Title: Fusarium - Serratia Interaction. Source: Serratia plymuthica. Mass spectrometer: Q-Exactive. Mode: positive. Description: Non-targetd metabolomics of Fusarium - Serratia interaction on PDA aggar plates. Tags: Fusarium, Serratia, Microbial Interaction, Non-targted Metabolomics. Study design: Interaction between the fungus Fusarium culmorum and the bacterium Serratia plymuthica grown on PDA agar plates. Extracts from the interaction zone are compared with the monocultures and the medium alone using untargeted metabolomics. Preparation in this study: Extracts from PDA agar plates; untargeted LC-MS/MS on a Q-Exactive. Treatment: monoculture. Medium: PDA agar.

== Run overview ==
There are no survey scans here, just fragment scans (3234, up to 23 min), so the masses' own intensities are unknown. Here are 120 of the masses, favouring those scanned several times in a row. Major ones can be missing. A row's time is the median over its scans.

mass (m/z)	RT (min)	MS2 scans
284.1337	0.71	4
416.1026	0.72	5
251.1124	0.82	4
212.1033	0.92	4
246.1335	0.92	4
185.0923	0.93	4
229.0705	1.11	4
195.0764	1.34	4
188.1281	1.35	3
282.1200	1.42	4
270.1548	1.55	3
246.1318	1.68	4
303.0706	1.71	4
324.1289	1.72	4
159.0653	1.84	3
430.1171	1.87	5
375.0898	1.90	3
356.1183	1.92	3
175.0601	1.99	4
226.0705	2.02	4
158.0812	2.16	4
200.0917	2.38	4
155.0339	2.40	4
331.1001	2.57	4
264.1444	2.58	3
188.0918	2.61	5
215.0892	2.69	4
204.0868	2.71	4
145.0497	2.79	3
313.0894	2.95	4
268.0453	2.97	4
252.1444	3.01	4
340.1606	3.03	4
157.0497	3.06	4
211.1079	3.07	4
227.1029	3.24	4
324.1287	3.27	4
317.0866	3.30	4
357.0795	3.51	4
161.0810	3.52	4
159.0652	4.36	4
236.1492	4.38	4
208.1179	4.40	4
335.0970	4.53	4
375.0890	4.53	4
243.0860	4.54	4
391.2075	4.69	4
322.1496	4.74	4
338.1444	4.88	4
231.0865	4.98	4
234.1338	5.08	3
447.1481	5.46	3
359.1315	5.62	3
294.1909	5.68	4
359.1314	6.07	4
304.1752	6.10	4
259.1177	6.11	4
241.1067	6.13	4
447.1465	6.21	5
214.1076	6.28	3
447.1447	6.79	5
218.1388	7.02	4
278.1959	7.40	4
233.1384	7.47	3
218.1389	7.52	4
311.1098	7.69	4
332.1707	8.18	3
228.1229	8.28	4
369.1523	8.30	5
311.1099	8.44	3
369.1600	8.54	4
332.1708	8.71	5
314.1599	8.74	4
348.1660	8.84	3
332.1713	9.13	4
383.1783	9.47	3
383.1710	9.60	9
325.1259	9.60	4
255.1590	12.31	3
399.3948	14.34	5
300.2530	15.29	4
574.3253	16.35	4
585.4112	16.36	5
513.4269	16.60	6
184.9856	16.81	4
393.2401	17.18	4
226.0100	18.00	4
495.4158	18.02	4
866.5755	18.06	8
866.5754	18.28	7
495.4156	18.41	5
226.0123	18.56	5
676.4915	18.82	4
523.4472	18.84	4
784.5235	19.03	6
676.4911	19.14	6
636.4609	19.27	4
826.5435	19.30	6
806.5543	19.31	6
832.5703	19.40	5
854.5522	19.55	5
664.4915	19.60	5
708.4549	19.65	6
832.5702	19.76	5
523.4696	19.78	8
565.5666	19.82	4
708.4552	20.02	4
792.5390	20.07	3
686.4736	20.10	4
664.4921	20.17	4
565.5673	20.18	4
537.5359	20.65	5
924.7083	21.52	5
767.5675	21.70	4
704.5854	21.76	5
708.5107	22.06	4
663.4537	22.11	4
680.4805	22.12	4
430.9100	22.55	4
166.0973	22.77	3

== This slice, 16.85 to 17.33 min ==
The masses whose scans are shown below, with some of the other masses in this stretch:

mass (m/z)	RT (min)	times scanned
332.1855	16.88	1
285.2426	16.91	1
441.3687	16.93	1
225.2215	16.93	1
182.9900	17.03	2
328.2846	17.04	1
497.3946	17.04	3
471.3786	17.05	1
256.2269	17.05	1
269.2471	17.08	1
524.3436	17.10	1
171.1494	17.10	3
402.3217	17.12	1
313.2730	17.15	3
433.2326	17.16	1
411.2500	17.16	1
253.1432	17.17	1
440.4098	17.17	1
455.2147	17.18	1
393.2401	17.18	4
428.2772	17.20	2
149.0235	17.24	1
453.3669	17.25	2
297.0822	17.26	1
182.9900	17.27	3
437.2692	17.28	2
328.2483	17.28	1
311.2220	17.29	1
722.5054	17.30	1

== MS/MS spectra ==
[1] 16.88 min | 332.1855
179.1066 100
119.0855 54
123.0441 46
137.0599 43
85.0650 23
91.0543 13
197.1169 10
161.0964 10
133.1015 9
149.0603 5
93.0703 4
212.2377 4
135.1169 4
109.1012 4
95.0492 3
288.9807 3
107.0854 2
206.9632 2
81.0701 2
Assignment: Composition C19H26NO4+; not identified further. Confidence 0.99.
Fragment ions:
  85.0650 = C5H9O+
  91.0543 = C7H7+
  119.0855 = C9H11+
  123.0441 = C7H7O2+
  133.1015 = C10H13+
  137.0599 = C8H9O2+
  149.0603 = C9H9O2+
  161.0964 = C11H13O+
  179.1066 = C11H15O2+
  197.1169 = C11H17O3+

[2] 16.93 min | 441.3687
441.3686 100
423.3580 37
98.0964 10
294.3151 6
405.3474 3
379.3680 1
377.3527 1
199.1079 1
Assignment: Likely formula C25H48N2O4 ([M+H]+, ion C25H49N2O4+). Confidence 0.77.
Chance of each structure for C25H48N2O4 [M+H]+:
  CCCCCCC(O)CC=CCCCCCCCC(=O)NCCC[N+](C)(C)CC(=O)[O-] 12%
  CCNC1CCC(CCCCCCCCCC2CCC(O)C(C)N2)CC1(O)CC(=O)O (in silico) 11%
  something else 77%
Fragment ions:
  98.0964 = C6H12N+
  294.3151 = C20H40N+
  405.3474 = C25H45N2O2+
  423.3580 = C25H47N2O3+
  441.3686 = C25H49N2O4+ precursor

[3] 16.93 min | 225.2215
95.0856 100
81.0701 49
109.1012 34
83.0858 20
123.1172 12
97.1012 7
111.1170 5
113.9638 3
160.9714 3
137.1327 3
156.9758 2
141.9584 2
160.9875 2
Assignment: Composition C15H29O+; not identified further. Confidence 1.00.
Fragment ions:
  81.0701 = C6H9+
  83.0858 = C6H11+
  95.0856 = C7H11+
  97.1012 = C7H13+
  109.1012 = C8H13+
  111.1170 = C8H15+
  123.1172 = C9H15+

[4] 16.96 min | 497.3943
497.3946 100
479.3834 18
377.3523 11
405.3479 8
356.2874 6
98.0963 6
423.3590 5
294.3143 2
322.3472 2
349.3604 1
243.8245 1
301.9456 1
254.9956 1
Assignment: C28H53N2O5+ fits the precursor's mass; [M+H]+ of C28H52N2O5. Structure not assigned.
Fragment ions:
  98.0963 = C6H12N+
  294.3143 = C20H40N+
  322.3472 = C22H44N+
  377.3523 = C24H45N2O+
  405.3479 = C25H45N2O2+
  423.3590 = C25H47N2O3+
  479.3834 = C28H51N2O4+
  497.3946 = C28H53N2O5+ precursor

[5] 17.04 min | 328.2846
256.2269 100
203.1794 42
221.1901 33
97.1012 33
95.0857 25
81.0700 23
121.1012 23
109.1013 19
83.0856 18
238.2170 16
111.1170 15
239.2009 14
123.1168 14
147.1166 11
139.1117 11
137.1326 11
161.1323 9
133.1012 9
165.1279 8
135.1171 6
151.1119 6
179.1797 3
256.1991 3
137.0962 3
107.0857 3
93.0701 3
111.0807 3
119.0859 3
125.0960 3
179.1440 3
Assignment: Composition C19H38NO3+; not identified further. Confidence 0.97.
Fragment ions:
  81.0700 = C6H9+
  83.0856 = C6H11+
  95.0857 = C7H11+
  97.1012 = C7H13+
  109.1013 = C8H13+
  111.1170 = C8H15+
  121.1012 = C9H13+
  123.1168 = C9H15+
  133.1012 = C10H13+
  135.1171 = C10H15+
  137.1326 = C10H17+
  139.1117 = C9H15O+
  147.1166 = C11H15+
  151.1119 = C10H15O+
  161.1323 = C12H17+
  165.1279 = C11H17O+
  238.2170 = C15H28NO+
  239.2009 = C15H27O2+
  256.2269 = C15H30NO2+

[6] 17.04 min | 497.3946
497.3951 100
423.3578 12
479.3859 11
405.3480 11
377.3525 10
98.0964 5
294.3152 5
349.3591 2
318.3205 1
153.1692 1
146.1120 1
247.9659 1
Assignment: Level 4: C28H52N2O5 | [M+H]+.
Fragment ions:
  98.0964 = C6H12N+
  294.3152 = C20H40N+
  349.3591 = C23H45N2+
  377.3525 = C24H45N2O+
  405.3480 = C25H45N2O2+
  423.3578 = C25H47N2O3+
  479.3859 = C28H51N2O4+
  497.3951 = C28H53N2O5+ precursor

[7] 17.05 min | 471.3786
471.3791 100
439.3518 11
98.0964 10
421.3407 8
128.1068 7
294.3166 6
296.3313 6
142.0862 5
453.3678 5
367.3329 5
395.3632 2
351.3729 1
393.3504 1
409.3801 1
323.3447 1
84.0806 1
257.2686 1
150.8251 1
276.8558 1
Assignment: Level 4: C26H50N2O5 | [M+H]+.
Fragment ions:
  84.0806 = C5H10N+
  98.0964 = C6H12N+
  128.1068 = C7H14NO+
  142.0862 = C7H12NO2+
  294.3166 = C20H40N+
  296.3313 = C20H42N+
  351.3729 = C23H47N2+
  367.3329 = C22H43N2O2+
  395.3632 = C24H47N2O2+
  409.3801 = C25H49N2O2+
  421.3407 = C25H45N2O3+
  439.3518 = C25H47N2O4+
  453.3678 = C26H49N2O4+
  471.3791 = C26H51N2O5+ precursor

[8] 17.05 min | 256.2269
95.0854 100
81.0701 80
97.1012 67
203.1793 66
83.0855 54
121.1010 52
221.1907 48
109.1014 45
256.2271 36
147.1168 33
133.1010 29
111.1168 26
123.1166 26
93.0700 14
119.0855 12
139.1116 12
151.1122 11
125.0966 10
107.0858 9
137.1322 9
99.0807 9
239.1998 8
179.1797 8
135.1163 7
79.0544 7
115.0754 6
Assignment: Composition C15H30NO2+; not identified further. Confidence 0.99.
Fragment ions:
  79.0544 = C6H7+
  81.0701 = C6H9+
  83.0855 = C6H11+
  93.0700 = C7H9+
  95.0854 = C7H11+
  97.1012 = C7H13+
  99.0807 = C6H11O+
  107.0858 = C8H11+
  109.1014 = C8H13+
  111.1168 = C8H15+
  115.0754 = C6H11O2+
  119.0855 = C9H11+
  121.1010 = C9H13+
  123.1166 = C9H15+
  125.0966 = C8H13O+
  133.1010 = C10H13+
  135.1163 = C10H15+
  137.1322 = C10H17+
  139.1116 = C9H15O+
  179.1797 = C13H23+
  203.1793 = C15H23+
  221.1907 = C15H25O+
  239.1998 = C15H27O2+
  256.2271 = C15H30NO2+ precursor

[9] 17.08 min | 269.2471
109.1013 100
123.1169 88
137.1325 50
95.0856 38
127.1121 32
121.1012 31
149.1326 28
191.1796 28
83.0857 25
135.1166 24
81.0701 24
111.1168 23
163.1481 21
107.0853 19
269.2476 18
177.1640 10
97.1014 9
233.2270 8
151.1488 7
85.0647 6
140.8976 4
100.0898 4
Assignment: Likely formula C17H32O2 ([M+H]+, ion C17H33O2+). Confidence 0.83.
Fragment ions:
  81.0701 = C6H9+
  83.0857 = C6H11+
  85.0647 = C5H9O+
  95.0856 = C7H11+
  97.1014 = C7H13+
  107.0853 = C8H11+
  109.1013 = C8H13+
  111.1168 = C8H15+
  121.1012 = C9H13+
  123.1169 = C9H15+
  127.1121 = C8H15O+
  135.1166 = C10H15+
  137.1325 = C10H17+
  151.1488 = C11H19+
  191.1796 = C14H23+
  233.2270 = C17H29+
  269.2476 = C17H33O2+ precursor

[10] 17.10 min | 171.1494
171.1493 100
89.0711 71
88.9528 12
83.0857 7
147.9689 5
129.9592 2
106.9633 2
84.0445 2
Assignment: Likely formula C9H18N2O ([M+H]+, ion C9H19N2O+). Confidence 0.92.
Chance of each structure for C9H18N2O [M+H]+:
  2-amino-N-cyclohexylpropanamide, CC(N)C(=O)NC1CCCCC1 8%
  2-(methylamino)-N-(1-methylcyclopentyl)acetamide, CNCC(=O)NC1(C)CCCC1 4%
  1-Cyclohexyl-3-ethylurea, CCNC(=O)NC1CCCCC1 4%
  something else 84%
Fragment ions:
  83.0857 = C6H11+
  89.0711 = C3H9N2O+
  171.1493 = C9H19N2O+ precursor

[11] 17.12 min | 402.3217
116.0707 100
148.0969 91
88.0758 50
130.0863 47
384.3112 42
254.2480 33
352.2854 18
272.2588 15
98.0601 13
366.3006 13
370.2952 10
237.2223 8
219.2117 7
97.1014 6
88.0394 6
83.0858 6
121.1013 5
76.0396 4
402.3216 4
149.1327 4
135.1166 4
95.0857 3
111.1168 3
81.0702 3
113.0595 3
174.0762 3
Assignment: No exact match. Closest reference: 3-hydroxyhexadecanoyl L-2-aminoadipic acid, CCCCCCCCCCCCCC(O)CC(=O)NC(CCCC(=O)O)C(=O)O ([M+H]+ 416.3007), shifted by -13.9793 (+H2 -O). Likely C22H43NO5, observed as [M+H]+. The formula is firmer than the structure.
Fragment ions:
  81.0702 = C6H9+
  83.0858 = C6H11+
  95.0857 = C7H11+
  97.1014 = C7H13+
  98.0601 = C5H8NO+
  111.1168 = C8H15+
  116.0707 = C5H10NO2+
  121.1013 = C9H13+
  130.0863 = C6H12NO2+
  135.1166 = C10H15+
  148.0969 = C6H14NO3+
  149.1327 = C11H17+
  219.2117 = C16H27+
  237.2223 = C16H29O+
  254.2480 = C16H32NO+
  352.2854 = C21H38NO3+
  366.3006 = C22H40NO3+
  370.2952 = C21H40NO4+
  384.3112 = C22H42NO4+
  402.3216 = C22H44NO5+ precursor

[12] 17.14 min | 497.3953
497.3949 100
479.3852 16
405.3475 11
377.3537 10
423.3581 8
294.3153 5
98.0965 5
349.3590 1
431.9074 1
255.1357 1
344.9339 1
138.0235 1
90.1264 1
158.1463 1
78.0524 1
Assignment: Best formula C28H52N2O5 as [M+H]+; not identified further.
Fragment ions:
  98.0965 = C6H12N+
  294.3153 = C20H40N+
  349.3590 = C23H45N2+
  377.3537 = C24H45N2O+
  405.3475 = C25H45N2O2+
  423.3581 = C25H47N2O3+
  479.3852 = C28H51N2O4+
  497.3949 = C28H53N2O5+ precursor

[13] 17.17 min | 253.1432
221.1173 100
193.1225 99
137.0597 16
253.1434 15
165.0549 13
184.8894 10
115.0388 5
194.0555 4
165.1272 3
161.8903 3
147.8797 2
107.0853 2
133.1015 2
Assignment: Likely formula C14H20O4 ([M+H]+, ion C14H21O4+). Confidence 0.97.
Chance of each structure for C14H20O4 [M+H]+:
  COC(=O)CCC(=O)C1=C(C)C(=O)CCC1(C)C (in silico) 9%
  COC(=O)C1(C)CC2C(=O)CC1(C)C(=O)C2(C)C 7%
  something else 84%
Fragment ions:
  115.0388 = C5H7O3+
  137.0597 = C8H9O2+
  165.0549 = C9H9O3+
  193.1225 = C12H17O2+
  221.1173 = C13H17O3+
  253.1434 = C14H21O4+ precursor

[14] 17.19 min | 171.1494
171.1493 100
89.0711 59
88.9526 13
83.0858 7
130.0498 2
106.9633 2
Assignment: Likely formula C9H18N2O ([M+H]+, ion C9H19N2O+). Confidence 0.93.
Chance of each structure for C9H18N2O [M+H]+:
  2-amino-N-cyclohexylpropanamide, CC(N)C(=O)NC1CCCCC1 8%
  2-(methylamino)-N-(1-methylcyclopentyl)acetamide, CNCC(=O)NC1(C)CCCC1 4%
  1-Cyclohexyl-3-ethylurea, CCNC(=O)NC1CCCCC1 4%
  something else 84%
Fragment ions:
  83.0858 = C6H11+
  89.0711 = C3H9N2O+
  171.1493 = C9H19N2O+ precursor

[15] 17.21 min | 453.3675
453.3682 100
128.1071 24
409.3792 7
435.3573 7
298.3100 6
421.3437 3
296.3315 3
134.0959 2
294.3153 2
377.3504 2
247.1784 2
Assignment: Best formula C26H48N2O4 as [M+H]+; not identified further.
Fragment ions:
  128.1071 = C7H14NO+
  134.0959 = C9H12N+
  294.3153 = C20H40N+
  296.3315 = C20H42N+
  298.3100 = C19H40NO+
  409.3792 = C25H49N2O2+
  421.3437 = C25H45N2O3+
  435.3573 = C26H47N2O3+
  453.3682 = C26H49N2O4+ precursor

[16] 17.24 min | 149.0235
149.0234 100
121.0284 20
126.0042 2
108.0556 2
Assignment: Composition C8H5O3+; not identified further. Confidence 0.99.
Fragment ions:
  121.0284 = C7H5O2+
  149.0234 = C8H5O3+ precursor

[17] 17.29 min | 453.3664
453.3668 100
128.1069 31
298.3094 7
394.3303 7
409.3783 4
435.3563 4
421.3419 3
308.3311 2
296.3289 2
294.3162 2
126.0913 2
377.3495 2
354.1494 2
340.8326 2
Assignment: Ranked ion formulas (unconfirmed): C26H49N2O4+, score 0.68. If right, neutral C26H48N2O4, [M+H]+. If C26H49N2O4+: assigned ions: 435.3563 C26H47N2O3+, 421.3419 C25H45N2O3+, 409.3783 C25H49N2O2+, 394.3303 C24H44NO3+, 308.3311 C21H42N+, 298.3094 C19H40NO+, 294.3162 C20H40N+, 128.1069 C7H14NO+, 126.0913 C7H12NO+. Neutral losses: H2O to 435.3563.

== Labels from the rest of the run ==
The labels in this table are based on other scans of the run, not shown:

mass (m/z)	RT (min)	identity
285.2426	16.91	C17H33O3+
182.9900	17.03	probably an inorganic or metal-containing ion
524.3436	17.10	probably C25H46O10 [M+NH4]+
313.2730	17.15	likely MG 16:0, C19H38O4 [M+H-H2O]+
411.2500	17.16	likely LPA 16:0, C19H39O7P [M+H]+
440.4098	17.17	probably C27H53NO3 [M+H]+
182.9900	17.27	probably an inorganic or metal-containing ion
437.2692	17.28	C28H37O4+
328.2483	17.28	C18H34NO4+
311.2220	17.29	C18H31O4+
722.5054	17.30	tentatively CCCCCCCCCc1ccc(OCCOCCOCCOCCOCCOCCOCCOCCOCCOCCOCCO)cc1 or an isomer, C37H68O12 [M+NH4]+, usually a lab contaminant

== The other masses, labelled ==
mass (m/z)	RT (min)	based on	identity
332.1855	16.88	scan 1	C19H26NO4+
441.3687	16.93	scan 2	probably C25H48N2O4 [M+H]+
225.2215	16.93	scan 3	C15H29O+
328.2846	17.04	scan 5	C19H38NO3+
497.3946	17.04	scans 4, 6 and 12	probably C28H52N2O5 [M+H]+
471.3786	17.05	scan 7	probably C26H50N2O5 [M+H]+
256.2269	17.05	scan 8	C15H30NO2+
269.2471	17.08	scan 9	probably C17H32O2 [M+H]+
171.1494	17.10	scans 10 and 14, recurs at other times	probably C9H18N2O [M+H]+ (perhaps background, or a peak's tail)
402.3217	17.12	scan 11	probably C22H43NO5 [M+H]+
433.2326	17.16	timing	probably [M+Na]+ of the molecule that gives 411.2500 (likely LPA 16:0)
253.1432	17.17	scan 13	probably C14H20O4 [M+H]+
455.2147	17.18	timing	probably [M+2Na-H]+ of the molecule that gives 411.2500 (likely LPA 16:0)
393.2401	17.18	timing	probably [M+H-H2O]+ of the molecule that gives 411.2500 (likely LPA 16:0)
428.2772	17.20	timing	probably [M+NH4]+ of the molecule that gives 411.2500 (likely LPA 16:0)
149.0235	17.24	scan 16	C8H5O3+
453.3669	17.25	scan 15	probably C26H48N2O4 [M+H]+
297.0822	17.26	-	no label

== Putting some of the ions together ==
- At 17.16 min, 5 masses probably come from one molecule, likely LPA 16:0 (C19H39O7P): 411.2500 [M+H]+, 433.2326 [M+Na]+, 428.2772 [M+NH4]+, 393.2401 [M+H-H2O]+ and 455.2147 [M+2Na-H]+.